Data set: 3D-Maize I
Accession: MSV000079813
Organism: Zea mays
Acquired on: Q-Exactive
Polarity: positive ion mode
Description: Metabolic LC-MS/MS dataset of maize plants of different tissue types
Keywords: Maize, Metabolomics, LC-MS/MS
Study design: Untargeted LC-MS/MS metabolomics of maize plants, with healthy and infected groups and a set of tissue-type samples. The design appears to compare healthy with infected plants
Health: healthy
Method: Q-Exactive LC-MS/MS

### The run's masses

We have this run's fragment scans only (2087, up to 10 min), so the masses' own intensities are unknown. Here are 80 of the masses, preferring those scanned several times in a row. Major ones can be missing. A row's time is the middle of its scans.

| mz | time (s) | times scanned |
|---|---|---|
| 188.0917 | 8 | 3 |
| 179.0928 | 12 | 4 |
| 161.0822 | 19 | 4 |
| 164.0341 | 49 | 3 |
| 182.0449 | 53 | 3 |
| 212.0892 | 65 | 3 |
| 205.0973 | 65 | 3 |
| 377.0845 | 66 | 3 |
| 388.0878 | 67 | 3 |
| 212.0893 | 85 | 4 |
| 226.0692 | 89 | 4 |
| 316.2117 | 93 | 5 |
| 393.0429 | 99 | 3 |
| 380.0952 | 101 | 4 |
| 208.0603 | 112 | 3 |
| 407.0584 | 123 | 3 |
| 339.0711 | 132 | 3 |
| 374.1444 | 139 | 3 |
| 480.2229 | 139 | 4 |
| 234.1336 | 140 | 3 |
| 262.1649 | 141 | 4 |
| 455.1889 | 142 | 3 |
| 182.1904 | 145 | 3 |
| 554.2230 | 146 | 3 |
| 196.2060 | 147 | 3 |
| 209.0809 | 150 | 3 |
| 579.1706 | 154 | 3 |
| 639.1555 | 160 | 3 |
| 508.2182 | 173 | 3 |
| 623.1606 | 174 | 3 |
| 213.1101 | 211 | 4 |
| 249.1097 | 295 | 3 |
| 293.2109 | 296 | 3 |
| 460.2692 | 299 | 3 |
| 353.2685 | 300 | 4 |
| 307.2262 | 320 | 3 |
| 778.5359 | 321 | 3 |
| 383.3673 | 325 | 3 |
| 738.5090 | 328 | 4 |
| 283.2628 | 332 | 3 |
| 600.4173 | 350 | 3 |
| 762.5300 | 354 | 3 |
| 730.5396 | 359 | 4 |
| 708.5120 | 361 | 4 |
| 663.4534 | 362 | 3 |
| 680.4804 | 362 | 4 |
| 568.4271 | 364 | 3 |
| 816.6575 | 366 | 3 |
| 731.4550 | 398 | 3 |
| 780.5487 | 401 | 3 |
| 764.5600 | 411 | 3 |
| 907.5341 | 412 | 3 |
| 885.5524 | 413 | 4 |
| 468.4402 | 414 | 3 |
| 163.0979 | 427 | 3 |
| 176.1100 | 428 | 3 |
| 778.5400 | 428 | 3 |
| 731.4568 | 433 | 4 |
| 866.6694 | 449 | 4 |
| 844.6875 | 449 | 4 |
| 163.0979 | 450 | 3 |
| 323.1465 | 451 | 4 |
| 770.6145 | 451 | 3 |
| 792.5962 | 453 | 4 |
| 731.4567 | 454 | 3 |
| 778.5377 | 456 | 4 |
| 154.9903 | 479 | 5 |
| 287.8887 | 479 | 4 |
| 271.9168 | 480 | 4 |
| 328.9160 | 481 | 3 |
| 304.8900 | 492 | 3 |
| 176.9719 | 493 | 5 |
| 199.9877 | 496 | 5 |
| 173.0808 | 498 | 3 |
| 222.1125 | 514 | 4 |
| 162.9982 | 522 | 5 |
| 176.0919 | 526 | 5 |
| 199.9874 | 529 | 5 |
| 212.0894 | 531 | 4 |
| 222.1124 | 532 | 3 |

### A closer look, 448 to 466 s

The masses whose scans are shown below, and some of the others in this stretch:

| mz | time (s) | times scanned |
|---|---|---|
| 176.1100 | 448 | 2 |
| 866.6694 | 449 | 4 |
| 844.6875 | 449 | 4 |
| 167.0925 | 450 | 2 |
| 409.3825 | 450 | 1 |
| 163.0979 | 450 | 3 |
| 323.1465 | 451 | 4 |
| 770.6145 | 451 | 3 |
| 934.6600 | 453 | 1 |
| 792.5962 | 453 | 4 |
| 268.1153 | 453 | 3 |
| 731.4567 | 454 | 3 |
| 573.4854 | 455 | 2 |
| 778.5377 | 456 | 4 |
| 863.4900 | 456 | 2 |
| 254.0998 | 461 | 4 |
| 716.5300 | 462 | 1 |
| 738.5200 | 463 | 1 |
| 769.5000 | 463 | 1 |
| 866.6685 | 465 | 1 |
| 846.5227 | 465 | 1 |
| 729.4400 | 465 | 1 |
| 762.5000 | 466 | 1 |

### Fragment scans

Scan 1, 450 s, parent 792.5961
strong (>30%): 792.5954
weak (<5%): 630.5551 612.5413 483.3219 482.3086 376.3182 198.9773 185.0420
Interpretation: Ion C44H83NNaO9+, likely [M+Na]+ of C44H83NO9; structure open. Class: Sphingolipids.
Assigned peaks: 185.0420 C6H10NaO5+; 376.3182 C22H43NNaO2+; 482.3086 C24H45NNaO7+; 483.3219 C26H45NO7+•; 792.5954 precursor

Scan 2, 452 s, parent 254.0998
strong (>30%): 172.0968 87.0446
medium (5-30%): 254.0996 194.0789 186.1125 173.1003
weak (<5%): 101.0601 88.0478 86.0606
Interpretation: [M+Na]+ of C10H17NO5; best candidate, uncertain: 2-[acetyl(2-acetyloxyethyl)amino]ethyl acetate, CC(=O)OCCN(CCOC(C)=O)C(C)=O.
Assigned peaks: 87.0446 C4H7O2+ (C6H10NNaO3 lost); 101.0601 C5H9O2+ (C5H8NNaO3 lost); 172.0968 C8H14NO3+ (C2H3NaO2 lost); 186.1125 C9H16NO3+ (CHNaO2 lost); 194.0789 C8H13NNaO3+ (C2H4O2 lost); 254.0996 precursor
Chance of each structure for C10H17NO5 [M+Na]+: 2-[acetyl(2-acetyloxyethyl)amino]ethyl acetate, CC(=O)OCCN(CCOC(C)=O)C(C)=O: 0.65; not listed: 0.35

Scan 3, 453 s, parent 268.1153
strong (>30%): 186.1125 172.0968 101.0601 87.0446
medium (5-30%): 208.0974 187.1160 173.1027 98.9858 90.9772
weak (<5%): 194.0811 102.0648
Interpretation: Ion C11H19NNaO5+, likely [M+Na]+ of C11H19NO5; structure open. Another ion of the same compound would help confirm this.
Assigned peaks: 87.0446 C4H7O2+ (C7H12NNaO3 lost); 101.0601 C5H9O2+ (C6H10NNaO3 lost); 172.0968 C8H14NO3+ (C3H5NaO2 lost); 186.1125 C9H16NO3+ (C2H3NaO2 lost); 208.0974 C11H14NO3+

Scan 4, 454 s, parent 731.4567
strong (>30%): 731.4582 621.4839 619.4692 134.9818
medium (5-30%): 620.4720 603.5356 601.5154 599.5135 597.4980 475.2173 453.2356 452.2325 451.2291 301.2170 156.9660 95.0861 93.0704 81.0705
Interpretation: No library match. Formula: undetermined. Fragments with one fitting formula: 95.0861 C7H11+, 93.0704 C7H9+, 81.0705 C6H9+.

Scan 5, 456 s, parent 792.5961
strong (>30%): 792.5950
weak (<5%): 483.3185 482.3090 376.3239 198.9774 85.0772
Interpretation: Likely the lipid HexCer 38:2;O3 (C44H83NO9, [M+Na]+). A better scan would help confirm this.
Assigned peaks: 482.3090 C24H45NNaO7+; 792.5950 precursor

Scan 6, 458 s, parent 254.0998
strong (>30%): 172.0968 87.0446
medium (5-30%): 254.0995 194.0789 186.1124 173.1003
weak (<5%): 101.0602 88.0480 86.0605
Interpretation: [M+Na]+ of C10H17NO5; best candidate, uncertain: 2-[acetyl(2-acetyloxyethyl)amino]ethyl acetate, CC(=O)OCCN(CCOC(C)=O)C(C)=O. Class: Carboxylic acids and derivatives.
Assigned peaks: 87.0446 C4H7O2+ (C6H10NNaO3 lost); 101.0602 C5H9O2+ (C5H8NNaO3 lost); 172.0968 C8H14NO3+ (C2H3NaO2 lost); 186.1124 C9H16NO3+ (CHNaO2 lost); 194.0789 C8H13NNaO3+ (C2H4O2 lost); 254.0995 precursor
Chance of each structure for C10H17NO5 [M+Na]+: 2-[acetyl(2-acetyloxyethyl)amino]ethyl acetate, CC(=O)OCCN(CCOC(C)=O)C(C)=O: 0.65; not listed: 0.35

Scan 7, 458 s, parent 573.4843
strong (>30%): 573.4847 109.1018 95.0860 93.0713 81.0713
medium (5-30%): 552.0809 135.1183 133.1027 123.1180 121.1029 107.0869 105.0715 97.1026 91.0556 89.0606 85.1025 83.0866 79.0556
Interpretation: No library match. Formula: undetermined. Fragments with one fitting formula: 109.1018 C8H13+, 95.0860 C7H11+.

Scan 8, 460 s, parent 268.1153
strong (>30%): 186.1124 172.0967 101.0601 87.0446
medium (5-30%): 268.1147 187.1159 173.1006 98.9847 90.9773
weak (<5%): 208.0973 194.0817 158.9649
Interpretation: Ion C11H19NNaO5+, likely [M+Na]+ of C11H19NO5; structure open. Class: Carboxylic acids and derivatives. Another ion of the same compound would help confirm this.
Assigned peaks: 87.0446 C4H7O2+ (C7H12NNaO3 lost); 101.0601 C5H9O2+ (C6H10NNaO3 lost); 172.0967 C8H14NO3+ (C3H5NaO2 lost); 186.1124 C9H16NO3+ (C2H3NaO2 lost); 194.0817 C10H12NO3+; 208.0973 C11H14NO3+; 268.1147 precursor

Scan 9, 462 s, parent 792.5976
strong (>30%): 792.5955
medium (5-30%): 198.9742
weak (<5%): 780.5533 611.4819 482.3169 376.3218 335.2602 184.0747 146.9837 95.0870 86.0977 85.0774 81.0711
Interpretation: Ion formula probably C44H83NNaO9+. A better scan would help confirm this.

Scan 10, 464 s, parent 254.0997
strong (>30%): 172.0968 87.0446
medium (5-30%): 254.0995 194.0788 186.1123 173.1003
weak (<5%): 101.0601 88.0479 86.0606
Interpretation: [M+Na]+ of C10H17NO5; best candidate, uncertain: 2-[acetyl(2-acetyloxyethyl)amino]ethyl acetate, CC(=O)OCCN(CCOC(C)=O)C(C)=O. Class: Carboxylic acids and derivatives.
Assigned peaks: 87.0446 C4H7O2+ (C6H10NNaO3 lost); 101.0601 C5H9O2+ (C5H8NNaO3 lost); 172.0968 C8H14NO3+ (C2H3NaO2 lost); 186.1123 C9H16NO3+ (CHNaO2 lost); 194.0788 C8H13NNaO3+ (C2H4O2 lost); 254.0995 precursor
Chance of each structure for C10H17NO5 [M+Na]+: 2-[acetyl(2-acetyloxyethyl)amino]ethyl acetate, CC(=O)OCCN(CCOC(C)=O)C(C)=O: 0.65; not listed: 0.35

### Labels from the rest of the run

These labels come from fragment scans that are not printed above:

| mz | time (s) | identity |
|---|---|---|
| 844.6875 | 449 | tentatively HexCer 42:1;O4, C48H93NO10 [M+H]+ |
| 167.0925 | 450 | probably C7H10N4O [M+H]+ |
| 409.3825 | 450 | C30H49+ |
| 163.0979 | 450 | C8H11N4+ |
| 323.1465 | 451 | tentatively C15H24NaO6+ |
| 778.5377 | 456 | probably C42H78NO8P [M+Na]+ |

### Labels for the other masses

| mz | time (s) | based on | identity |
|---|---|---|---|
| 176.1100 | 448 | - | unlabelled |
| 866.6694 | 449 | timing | probably [M+Na]+ of the molecule that gives 844.6875 (tentatively HexCer 42:1;O4) |
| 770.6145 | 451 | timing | probably [M+H]+ of the molecule that gives 792.5962 (likely HexCer 38:2;O3) |
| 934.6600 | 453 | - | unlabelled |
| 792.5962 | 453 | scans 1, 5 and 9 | likely HexCer 38:2;O3, C44H83NO9 [M+Na]+ |
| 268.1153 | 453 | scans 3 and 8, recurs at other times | probably C11H19NO5 [M+Na]+ (perhaps background, or a peak's tail) |
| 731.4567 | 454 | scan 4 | unlabelled |
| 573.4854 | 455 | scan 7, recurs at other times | unlabelled (perhaps background, or a peak's tail) |
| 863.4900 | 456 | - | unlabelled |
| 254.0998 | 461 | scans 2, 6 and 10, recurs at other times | tentatively 2-[acetyl(2-acetyloxyethyl)amino]ethyl acetate, C10H17NO5 [M+Na]+, usually a lab contaminant (perhaps background, or a peak's tail) |
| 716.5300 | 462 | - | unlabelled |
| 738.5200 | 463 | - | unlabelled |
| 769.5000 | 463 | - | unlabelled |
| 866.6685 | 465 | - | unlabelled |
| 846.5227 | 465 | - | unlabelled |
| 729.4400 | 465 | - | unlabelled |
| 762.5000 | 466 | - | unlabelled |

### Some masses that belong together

- At 449 s, 2 masses probably come from one molecule, tentatively HexCer 42:1;O4 (C48H93NO10): 844.6875 [M+H]+ and 866.6694 [M+Na]+.
- At 453 s, 2 masses probably come from one molecule, likely HexCer 38:2;O3 (C44H83NO9): 792.5962 [M+Na]+ and 770.6145 [M+H]+.